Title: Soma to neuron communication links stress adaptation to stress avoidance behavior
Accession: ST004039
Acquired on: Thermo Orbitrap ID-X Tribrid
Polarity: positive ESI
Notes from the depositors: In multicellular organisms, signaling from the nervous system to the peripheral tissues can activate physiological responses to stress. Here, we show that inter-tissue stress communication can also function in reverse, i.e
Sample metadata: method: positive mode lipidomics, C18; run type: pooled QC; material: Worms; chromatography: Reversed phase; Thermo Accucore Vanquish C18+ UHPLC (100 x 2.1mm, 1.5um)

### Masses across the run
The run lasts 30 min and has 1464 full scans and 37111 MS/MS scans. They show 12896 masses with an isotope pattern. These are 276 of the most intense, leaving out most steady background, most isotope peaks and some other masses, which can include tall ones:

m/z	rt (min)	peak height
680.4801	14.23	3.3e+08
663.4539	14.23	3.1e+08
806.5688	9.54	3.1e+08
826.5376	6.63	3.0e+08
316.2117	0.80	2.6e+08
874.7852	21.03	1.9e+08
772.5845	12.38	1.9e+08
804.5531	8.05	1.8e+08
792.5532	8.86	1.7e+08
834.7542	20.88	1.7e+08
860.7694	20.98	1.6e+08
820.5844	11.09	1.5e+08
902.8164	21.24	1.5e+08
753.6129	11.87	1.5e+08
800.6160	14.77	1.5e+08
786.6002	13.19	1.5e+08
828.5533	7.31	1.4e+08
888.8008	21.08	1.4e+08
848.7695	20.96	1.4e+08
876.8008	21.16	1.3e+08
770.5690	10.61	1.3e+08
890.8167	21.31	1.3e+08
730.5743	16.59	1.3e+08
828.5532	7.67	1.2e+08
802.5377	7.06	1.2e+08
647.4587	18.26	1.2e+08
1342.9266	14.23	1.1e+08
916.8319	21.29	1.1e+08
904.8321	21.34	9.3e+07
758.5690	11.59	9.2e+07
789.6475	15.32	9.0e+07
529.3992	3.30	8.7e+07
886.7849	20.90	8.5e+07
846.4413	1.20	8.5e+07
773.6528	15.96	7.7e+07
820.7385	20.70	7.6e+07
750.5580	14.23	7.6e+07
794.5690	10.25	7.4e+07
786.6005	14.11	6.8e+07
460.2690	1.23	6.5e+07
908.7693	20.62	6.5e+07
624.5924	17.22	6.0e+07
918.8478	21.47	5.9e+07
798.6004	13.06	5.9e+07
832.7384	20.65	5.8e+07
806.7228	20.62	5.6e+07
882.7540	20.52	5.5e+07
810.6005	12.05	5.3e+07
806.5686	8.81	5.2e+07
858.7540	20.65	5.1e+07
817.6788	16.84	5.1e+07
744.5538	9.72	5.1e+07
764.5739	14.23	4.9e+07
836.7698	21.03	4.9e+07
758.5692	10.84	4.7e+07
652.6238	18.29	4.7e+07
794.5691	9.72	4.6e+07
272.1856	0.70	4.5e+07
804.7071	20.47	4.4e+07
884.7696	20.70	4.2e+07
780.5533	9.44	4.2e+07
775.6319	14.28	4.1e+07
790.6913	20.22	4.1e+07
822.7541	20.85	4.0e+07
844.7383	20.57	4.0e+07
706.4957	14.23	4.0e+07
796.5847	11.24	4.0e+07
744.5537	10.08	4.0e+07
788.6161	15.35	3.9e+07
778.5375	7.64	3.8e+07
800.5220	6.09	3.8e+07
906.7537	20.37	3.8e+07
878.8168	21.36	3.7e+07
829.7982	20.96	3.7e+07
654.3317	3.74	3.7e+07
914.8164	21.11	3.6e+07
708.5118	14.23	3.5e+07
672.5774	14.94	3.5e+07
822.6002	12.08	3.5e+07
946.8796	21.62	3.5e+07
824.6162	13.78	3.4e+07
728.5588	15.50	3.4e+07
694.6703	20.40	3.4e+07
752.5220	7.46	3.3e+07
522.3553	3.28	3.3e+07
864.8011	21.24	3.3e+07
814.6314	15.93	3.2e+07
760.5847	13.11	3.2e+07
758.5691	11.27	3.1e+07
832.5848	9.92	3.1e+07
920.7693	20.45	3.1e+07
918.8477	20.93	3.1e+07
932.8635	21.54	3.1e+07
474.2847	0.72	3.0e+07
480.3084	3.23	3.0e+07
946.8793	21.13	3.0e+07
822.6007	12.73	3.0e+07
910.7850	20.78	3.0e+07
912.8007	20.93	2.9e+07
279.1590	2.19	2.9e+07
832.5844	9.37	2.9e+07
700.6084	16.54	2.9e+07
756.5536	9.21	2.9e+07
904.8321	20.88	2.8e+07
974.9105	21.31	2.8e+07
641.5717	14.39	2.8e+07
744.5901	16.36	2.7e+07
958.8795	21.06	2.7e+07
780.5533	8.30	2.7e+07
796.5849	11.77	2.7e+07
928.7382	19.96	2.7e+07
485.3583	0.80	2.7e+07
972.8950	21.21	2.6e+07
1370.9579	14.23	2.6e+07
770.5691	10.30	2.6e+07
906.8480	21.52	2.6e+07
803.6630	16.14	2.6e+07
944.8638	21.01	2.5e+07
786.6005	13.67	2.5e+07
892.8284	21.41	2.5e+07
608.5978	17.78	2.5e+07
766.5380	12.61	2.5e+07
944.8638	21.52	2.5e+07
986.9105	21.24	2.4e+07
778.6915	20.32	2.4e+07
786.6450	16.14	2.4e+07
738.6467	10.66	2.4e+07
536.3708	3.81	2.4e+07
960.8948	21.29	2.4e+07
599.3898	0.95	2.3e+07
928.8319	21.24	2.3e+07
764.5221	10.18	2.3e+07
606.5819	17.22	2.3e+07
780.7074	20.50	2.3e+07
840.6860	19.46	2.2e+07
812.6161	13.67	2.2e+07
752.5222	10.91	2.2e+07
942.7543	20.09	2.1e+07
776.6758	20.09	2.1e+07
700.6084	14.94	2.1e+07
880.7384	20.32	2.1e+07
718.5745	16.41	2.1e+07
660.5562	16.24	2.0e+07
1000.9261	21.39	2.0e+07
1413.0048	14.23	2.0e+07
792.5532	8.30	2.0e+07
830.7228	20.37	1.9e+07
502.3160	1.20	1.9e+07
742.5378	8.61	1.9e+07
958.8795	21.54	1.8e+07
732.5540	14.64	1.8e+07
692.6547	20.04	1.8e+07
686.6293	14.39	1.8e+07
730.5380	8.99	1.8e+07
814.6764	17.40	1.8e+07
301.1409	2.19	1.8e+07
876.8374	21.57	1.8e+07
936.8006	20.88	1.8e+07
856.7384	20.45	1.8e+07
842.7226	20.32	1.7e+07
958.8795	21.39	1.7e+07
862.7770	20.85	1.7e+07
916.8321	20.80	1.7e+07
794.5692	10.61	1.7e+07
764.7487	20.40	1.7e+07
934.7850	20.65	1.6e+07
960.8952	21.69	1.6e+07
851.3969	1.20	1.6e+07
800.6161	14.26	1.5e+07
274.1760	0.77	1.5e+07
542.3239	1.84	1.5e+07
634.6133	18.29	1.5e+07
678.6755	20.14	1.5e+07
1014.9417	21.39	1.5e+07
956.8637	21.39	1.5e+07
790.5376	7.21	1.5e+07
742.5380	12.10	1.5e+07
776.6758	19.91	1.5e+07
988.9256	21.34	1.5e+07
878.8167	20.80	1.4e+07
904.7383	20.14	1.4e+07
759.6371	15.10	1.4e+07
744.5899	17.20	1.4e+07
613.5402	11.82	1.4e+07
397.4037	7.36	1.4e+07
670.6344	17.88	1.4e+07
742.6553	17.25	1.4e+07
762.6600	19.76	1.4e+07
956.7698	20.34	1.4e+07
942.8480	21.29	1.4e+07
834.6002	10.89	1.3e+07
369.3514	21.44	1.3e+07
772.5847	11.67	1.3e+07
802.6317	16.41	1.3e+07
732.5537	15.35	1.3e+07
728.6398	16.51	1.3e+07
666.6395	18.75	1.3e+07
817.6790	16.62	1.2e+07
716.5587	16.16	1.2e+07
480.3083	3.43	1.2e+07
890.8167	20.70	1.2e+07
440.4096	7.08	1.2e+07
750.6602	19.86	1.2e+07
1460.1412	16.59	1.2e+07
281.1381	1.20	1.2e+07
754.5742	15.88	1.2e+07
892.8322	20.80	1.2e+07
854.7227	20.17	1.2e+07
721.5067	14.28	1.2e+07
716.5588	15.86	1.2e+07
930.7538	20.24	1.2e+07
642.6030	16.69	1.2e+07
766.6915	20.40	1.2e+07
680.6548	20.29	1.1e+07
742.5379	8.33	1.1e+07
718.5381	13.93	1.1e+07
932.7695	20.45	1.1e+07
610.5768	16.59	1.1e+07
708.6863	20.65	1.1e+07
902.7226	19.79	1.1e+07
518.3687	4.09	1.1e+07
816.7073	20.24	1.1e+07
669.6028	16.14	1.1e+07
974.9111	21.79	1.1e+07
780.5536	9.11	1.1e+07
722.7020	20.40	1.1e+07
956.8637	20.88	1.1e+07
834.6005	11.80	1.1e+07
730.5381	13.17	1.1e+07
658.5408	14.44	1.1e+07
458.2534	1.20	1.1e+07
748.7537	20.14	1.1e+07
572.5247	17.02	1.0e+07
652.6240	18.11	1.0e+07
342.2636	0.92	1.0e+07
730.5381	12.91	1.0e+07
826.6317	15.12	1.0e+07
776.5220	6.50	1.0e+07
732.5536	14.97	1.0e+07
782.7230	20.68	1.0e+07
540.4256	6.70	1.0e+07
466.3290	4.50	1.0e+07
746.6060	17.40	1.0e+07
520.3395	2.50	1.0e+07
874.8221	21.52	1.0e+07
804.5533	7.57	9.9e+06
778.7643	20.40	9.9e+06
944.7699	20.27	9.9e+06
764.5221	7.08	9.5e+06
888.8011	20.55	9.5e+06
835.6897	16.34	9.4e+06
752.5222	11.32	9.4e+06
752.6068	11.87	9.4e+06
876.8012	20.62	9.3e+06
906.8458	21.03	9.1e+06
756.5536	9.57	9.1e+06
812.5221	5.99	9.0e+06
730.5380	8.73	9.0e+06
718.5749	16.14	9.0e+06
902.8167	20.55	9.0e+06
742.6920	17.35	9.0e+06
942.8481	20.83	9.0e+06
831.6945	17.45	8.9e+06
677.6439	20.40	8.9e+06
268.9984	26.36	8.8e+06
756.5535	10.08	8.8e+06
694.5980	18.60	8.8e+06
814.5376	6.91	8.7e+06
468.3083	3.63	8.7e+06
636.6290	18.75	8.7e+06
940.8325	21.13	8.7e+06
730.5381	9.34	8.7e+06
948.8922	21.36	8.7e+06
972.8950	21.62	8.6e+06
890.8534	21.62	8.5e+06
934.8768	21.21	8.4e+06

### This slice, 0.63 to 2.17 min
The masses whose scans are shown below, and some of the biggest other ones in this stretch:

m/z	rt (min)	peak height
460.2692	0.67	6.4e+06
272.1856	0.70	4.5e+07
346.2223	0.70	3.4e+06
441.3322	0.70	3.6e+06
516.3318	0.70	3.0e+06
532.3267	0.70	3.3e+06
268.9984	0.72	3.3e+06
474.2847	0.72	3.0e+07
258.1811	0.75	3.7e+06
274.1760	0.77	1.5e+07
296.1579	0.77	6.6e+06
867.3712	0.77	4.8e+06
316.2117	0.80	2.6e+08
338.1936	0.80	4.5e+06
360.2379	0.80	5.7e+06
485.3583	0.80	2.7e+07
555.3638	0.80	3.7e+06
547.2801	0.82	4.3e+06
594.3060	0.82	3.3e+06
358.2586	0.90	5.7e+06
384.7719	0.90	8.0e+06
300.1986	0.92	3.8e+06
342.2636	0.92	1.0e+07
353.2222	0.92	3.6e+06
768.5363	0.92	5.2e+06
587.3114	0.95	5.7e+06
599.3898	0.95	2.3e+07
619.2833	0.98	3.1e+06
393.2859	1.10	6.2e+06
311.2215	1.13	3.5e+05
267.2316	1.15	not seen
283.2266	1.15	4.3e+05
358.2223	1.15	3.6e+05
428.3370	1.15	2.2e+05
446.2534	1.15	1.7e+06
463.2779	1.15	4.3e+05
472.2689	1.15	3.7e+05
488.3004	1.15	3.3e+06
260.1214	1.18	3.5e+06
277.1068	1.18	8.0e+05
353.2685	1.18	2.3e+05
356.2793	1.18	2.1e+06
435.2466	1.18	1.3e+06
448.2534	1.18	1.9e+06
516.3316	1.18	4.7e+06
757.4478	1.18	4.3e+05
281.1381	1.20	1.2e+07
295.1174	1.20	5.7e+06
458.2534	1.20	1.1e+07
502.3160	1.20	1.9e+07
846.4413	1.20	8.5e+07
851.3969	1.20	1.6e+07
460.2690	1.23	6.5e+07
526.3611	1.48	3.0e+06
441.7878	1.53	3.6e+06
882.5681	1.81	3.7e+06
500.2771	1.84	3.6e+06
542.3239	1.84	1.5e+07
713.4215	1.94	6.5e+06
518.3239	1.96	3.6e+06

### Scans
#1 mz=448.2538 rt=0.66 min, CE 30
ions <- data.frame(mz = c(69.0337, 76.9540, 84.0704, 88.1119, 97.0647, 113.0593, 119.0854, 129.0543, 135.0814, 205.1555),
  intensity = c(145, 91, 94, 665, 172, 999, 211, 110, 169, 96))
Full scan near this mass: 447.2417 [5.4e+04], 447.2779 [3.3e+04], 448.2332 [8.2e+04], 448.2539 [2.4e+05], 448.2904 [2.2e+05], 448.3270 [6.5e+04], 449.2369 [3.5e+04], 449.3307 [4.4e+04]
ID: Ion formula C21H38NO9+; adduct and structure open. Another ion of the same compound would help confirm this. Confidence 0.92.
Fragment ions: m/z 69.0337 C4H5O+ | m/z 88.1119 C5H14N+ | m/z 97.0647 C6H9O+ | m/z 113.0593 C6H9O2+ | m/z 119.0854 C9H11+ | m/z 129.0543 C6H9O3+

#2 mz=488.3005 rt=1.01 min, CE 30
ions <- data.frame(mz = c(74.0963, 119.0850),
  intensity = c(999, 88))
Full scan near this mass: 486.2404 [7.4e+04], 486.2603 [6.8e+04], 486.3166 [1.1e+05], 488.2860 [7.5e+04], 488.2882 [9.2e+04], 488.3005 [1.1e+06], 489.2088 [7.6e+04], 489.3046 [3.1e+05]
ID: Best ion formula, uncertain: C28H42NO6+. This scan alone may not settle the call. Confidence 0.79.
Fragment ions: m/z 74.0963 C4H12N+ | m/z 119.0850 C9H11+

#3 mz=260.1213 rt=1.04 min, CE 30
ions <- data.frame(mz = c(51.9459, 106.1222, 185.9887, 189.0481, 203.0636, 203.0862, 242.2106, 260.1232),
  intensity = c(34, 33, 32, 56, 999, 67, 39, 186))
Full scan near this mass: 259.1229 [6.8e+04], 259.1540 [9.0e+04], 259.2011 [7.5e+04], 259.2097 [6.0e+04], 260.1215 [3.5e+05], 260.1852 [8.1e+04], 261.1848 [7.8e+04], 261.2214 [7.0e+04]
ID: Best ion formula, uncertain: C14H18N3S+. Confidence 0.53.
Fragment ions: m/z 189.0481 C10H9N2S+ | m/z 203.0636 C11H11N2S+ | m/z 260.1232 C14H18N3S+ precursor

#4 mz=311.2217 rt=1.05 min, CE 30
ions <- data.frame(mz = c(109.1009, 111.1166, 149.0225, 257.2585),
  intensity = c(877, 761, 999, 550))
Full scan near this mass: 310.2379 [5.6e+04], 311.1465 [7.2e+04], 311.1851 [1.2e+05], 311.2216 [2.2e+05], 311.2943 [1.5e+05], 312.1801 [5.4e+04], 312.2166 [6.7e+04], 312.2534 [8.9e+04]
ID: Best ion formula, uncertain: C18H31O4+. Confidence 0.74. The spectrum may be mixed.
Fragment ions: m/z 109.1009 C8H13+ | m/z 111.1166 C8H15+

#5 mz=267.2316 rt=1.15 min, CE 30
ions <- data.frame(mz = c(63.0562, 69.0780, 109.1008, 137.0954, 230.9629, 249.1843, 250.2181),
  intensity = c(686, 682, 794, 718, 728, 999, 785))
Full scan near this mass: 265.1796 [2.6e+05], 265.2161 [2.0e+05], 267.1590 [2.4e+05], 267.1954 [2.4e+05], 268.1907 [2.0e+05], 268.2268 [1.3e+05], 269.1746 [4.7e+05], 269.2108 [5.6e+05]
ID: Best ion formula, uncertain: C17H31O2+. Some main peaks are unassigned, so the spectrum may be mixed.

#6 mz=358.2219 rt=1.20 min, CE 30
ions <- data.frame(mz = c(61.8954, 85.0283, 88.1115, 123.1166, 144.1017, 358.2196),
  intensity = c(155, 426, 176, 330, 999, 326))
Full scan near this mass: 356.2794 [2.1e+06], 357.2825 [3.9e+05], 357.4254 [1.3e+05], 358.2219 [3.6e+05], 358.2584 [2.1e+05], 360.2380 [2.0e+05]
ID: acylcarnitine; CAR 11:2;O2; C18H31NO6; [M+H]+.
Fragment ions: m/z 85.0283 C4H5O2+ | m/z 88.1115 C5H14N+ | m/z 123.1166 C9H15+ | m/z 144.1017 C7H14NO2+ | m/z 358.2196 C18H32NO6+ precursor

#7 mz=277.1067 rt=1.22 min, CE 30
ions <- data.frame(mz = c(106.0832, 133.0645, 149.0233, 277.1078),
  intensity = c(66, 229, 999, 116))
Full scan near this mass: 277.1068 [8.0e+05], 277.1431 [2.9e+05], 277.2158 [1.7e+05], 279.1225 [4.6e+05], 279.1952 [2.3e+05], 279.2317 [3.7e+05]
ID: Ion formula C15H17O5+; adduct and structure open. Confidence 0.99. Likely class: Benzene and substituted derivatives.
Fragment ions: m/z 133.0645 C9H9O+ | m/z 149.0233 C8H5O3+ | m/z 277.1078 C15H17O5+ precursor

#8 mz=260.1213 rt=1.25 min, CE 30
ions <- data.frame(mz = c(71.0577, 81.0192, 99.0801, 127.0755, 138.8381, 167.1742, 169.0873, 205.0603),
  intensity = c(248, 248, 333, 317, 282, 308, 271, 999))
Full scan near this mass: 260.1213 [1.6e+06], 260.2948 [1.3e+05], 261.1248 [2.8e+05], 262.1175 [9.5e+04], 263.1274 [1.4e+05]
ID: No formula scored well. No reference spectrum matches.

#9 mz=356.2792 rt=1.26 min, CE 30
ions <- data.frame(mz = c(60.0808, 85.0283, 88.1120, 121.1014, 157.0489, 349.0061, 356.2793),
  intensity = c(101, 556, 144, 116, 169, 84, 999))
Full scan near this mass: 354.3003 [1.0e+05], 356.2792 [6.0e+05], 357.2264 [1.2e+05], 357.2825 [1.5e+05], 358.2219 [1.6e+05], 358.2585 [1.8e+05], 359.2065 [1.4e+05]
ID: Ion formula C20H38NO4+; adduct and structure open. Confidence 1.00.
Fragment ions: m/z 60.0808 C3H10N+ | m/z 85.0283 C4H5O2+ | m/z 88.1120 C5H14N+ | m/z 121.1014 C9H13+ | m/z 157.0489 C7H9O4+ | m/z 356.2793 C20H38NO4+ precursor

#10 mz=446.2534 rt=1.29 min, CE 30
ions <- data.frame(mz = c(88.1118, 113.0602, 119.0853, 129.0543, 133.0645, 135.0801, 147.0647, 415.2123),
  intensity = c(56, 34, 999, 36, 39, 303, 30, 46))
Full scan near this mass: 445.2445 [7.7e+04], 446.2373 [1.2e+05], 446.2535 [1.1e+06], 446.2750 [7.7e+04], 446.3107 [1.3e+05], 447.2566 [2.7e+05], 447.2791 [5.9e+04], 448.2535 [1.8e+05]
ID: Ion C25H36NO6+, likely [M+NH4]+ of C25H32O6; structure open. Confidence 0.88.
Candidates for C25H32O6 [M+NH4]+, with the chance of each: Cc1ccc(C2OC(C(O)CO)C3OC(c4ccc(C)c(C)c4)OC(C)C3O2)cc1C, p=13% | Cc1ccc(C2OC3COC(c4ccc(C(C)C)cc4)OC3C(C(O)CO)O2)cc1C, p=9% | Cc1ccc(C2OCC3OC(c4ccc(C(C)C)cc4)OC(C(O)CO)C3O2)cc1C, p=5% | not listed, p=73%
Fragment ions: m/z 119.0853 C9H11+ | m/z 135.0801 C9H11O+

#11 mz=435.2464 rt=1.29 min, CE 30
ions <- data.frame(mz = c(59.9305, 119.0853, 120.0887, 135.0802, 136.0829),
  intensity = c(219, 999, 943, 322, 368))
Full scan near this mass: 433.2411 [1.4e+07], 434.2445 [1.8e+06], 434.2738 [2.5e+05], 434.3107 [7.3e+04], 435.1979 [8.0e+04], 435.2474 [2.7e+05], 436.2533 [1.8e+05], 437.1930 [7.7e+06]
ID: By mass alone: 135.0802 C9H11O+, 119.0853 C9H11+. No formula scored well. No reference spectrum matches.

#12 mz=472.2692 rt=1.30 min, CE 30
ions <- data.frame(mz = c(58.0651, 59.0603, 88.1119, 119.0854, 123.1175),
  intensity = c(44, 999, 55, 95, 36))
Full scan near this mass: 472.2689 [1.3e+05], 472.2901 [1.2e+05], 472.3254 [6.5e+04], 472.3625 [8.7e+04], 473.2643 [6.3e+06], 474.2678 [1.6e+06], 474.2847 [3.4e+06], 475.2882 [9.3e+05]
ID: By mass alone: 119.0854 C9H11+, 88.1119 C5H14N+, 59.0603 C2H7N2+. No formula scored well. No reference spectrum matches. The spectrum may be mixed.

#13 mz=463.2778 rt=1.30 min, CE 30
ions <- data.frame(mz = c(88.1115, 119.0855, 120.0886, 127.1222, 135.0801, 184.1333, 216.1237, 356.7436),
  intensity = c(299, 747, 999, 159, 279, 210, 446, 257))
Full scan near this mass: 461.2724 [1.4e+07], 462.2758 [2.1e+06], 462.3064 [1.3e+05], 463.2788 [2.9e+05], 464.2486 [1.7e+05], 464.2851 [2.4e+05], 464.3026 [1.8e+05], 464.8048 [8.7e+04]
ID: By mass alone: 135.0801 C9H11O+, 119.0855 C9H11+, 88.1115 C5H14N+. No formula scored well. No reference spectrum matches.

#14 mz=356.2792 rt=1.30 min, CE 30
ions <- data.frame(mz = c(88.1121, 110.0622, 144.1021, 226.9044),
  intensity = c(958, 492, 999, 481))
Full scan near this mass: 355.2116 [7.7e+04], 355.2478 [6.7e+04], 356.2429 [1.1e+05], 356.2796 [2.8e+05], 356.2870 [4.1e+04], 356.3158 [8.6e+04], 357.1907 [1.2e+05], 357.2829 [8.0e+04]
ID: Best ion formula, uncertain: C20H38NO4+. Confidence 0.72. The spectrum may be mixed.
Fragment ions: m/z 88.1121 C5H14N+ | m/z 144.1021 C7H14NO2+

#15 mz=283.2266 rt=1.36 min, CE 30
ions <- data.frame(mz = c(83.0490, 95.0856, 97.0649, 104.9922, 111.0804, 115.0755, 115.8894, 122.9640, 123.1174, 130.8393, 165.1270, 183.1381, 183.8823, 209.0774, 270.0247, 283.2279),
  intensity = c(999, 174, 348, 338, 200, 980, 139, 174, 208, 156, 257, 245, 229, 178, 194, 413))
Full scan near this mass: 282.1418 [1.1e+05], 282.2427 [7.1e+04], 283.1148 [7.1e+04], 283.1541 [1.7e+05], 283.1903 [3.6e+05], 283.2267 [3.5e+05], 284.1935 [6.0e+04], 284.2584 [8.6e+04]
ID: Best ion formula, uncertain: C17H31O3+. This scan alone may not settle the call. Confidence 0.84. The spectrum may be mixed.
Fragment ions: m/z 83.0490 C5H7O+ | m/z 95.0856 C7H11+ | m/z 97.0649 C6H9O+ | m/z 111.0804 C7H11O+ | m/z 115.0755 C6H11O2+ | m/z 123.1174 C9H15+ | m/z 165.1270 C11H17O+ | m/z 183.1381 C11H19O2+ | m/z 283.2279 C17H31O3+ precursor

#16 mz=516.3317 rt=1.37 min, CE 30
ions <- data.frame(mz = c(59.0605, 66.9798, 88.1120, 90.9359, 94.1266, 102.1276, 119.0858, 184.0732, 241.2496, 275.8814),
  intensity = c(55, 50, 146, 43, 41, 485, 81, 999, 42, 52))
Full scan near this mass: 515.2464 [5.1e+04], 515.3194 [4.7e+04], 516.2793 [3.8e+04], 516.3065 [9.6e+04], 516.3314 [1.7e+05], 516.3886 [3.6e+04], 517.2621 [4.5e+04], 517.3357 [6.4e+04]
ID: Formula candidates: C30H46NO6+, score 0.60. Under C30H46NO6+: assigned product ions: 119.0858 C9H11+, 102.1276 C6H16N+, 88.1120 C5H14N+. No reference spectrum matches. The spectrum may be mixed.

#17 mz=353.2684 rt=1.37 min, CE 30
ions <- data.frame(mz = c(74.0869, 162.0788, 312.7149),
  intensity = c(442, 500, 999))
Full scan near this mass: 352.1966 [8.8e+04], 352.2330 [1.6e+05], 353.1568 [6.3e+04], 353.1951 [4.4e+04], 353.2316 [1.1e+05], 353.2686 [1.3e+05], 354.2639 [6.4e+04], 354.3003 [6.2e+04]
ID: Ion formula C21H37O4+; adduct and structure open. This scan alone may not settle the call. Some main peaks are unassigned, so the spectrum may be mixed. The spectrum may be mixed.

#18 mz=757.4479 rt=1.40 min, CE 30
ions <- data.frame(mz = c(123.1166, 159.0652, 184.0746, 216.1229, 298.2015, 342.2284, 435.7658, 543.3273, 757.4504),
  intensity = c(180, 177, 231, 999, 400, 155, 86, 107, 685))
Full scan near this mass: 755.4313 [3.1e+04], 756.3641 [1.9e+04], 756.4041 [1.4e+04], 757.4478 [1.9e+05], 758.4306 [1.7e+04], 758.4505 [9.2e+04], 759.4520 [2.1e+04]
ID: By mass alone: 159.0652 C7H11O4+, 123.1166 C9H15+. No formula scored well. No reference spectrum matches.

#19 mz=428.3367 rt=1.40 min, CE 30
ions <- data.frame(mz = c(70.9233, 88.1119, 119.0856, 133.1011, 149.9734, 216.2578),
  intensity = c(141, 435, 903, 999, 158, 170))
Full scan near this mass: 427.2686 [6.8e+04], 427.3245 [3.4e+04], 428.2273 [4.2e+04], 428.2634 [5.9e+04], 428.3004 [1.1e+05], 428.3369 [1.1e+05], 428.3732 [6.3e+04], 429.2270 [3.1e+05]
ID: Formula candidates: C24H46NO5+, score 0.88. Under C24H46NO5+: fragments: 133.1011 C10H13+, 119.0856 C9H11+, 88.1119 C5H14N+. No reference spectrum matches. The spectrum may be mixed.

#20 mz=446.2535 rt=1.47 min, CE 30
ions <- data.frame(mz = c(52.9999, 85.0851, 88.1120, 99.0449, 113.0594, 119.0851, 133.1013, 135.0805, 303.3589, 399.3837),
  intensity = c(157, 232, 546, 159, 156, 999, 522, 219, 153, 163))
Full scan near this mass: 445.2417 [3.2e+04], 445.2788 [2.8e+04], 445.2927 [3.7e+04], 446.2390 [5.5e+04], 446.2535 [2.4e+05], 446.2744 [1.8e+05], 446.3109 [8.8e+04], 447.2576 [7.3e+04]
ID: Ion formula C25H36NO6+; adduct and structure open. This scan alone may not settle the call. Confidence 0.98. The spectrum may be mixed.
Fragment ions: m/z 113.0594 C6H9O2+ | m/z 119.0851 C9H11+ | m/z 133.1013 C10H13+ | m/z 135.0805 C9H11O+

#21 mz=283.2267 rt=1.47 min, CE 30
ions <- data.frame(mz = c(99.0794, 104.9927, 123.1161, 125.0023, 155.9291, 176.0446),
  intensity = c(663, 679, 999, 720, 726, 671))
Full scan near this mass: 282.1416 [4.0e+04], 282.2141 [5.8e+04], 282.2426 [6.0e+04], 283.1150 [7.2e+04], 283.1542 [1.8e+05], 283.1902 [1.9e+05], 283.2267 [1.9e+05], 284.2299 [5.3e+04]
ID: Best ion formula, uncertain: C17H31O3+. This scan alone may not settle the call. Some main peaks are unassigned, so the spectrum may be mixed. The spectrum may be mixed.

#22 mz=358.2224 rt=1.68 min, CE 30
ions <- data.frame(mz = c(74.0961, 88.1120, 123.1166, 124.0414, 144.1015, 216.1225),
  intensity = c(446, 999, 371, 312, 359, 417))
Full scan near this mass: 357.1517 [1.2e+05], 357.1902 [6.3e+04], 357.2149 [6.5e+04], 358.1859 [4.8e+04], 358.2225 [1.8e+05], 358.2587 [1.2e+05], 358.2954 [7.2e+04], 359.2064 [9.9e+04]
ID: Best ion formula, uncertain: C18H32NO6+. This scan alone may not settle the call. Confidence 0.80. The spectrum may be mixed.
Fragment ions: m/z 74.0961 C4H12N+ | m/z 88.1120 C5H14N+ | m/z 123.1166 C9H15+ | m/z 144.1015 C7H14NO2+ | m/z 216.1225 C10H18NO4+

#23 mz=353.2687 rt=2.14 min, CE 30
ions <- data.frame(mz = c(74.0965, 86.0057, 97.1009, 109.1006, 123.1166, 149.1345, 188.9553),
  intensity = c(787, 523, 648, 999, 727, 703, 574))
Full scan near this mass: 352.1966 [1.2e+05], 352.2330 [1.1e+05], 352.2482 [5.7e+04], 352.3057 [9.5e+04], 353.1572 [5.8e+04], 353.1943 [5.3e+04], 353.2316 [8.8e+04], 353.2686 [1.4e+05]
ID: Best ion formula, uncertain: C21H37O4+. This scan alone may not settle the call. The spectrum may be mixed.

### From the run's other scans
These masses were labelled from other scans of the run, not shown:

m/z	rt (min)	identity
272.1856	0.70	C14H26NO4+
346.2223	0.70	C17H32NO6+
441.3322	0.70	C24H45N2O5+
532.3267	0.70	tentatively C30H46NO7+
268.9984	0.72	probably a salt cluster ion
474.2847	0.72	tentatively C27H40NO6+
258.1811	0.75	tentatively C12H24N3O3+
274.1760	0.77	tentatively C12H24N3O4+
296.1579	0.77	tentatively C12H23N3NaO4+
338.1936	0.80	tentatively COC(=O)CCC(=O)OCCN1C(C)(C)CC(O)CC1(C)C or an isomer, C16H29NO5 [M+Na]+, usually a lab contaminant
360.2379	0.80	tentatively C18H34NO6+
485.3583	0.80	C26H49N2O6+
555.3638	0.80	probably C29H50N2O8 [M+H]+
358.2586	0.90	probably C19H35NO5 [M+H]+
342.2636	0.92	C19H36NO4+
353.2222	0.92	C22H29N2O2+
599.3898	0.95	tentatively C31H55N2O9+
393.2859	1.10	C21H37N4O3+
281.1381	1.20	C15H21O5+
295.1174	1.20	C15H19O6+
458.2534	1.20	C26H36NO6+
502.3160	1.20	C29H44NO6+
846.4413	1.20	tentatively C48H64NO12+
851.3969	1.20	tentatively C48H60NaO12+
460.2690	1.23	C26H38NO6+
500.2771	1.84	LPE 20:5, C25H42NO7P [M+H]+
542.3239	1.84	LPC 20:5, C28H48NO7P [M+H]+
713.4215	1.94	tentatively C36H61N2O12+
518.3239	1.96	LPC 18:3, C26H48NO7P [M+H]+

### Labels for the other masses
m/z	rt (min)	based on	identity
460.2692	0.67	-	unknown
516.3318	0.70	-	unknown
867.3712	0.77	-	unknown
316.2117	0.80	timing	probably [M+H]+ of the molecule that gives 338.1936 (tentatively COC(=O)CCC(=O)OCCN1C(C)(C)CC(O)CC1(C)C or an isomer), usually a lab contaminant
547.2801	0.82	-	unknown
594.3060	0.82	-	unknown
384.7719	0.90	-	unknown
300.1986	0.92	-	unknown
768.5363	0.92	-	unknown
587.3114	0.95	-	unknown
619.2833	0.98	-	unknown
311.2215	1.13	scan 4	tentatively C18H31O4+ (the spectrum may be mixed)
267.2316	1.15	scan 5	tentatively C17H31O2+ (the spectrum may be mixed) (not in the survey scan, so doubtful)
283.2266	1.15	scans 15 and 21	tentatively C17H31O3+ (the spectrum may be mixed)
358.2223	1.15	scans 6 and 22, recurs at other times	CAR 11:2;O2, C18H31NO6 [M+H]+ (perhaps background, or a peak's tail)
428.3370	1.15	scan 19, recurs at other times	unknown (perhaps background, or a peak's tail)
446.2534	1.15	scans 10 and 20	probably C25H32O6 [M+NH4]+
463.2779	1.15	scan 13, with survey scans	probably an isotope peak of 460.2690
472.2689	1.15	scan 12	unknown
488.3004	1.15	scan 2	tentatively C28H42NO6+
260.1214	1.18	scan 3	tentatively C14H18N3S+
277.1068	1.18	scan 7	C15H17O5+
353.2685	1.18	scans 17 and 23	probably C21H37O4+ (the spectrum may be mixed)
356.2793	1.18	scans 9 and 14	C20H38NO4+
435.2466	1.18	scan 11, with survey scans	probably an isotope peak of 432.2377
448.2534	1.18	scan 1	probably C21H38NO9+
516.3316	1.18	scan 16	unknown
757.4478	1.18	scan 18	unknown
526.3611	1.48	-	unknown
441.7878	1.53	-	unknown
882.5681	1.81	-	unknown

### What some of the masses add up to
- At 0.80 min, 2 masses probably come from one molecule, tentatively COC(=O)CCC(=O)OCCN1C(C)(C)CC(O)CC1(C)C or an isomer (C16H29NO5), usually a lab contaminant: 338.1936 [M+Na]+ and 316.2117 [M+H]+.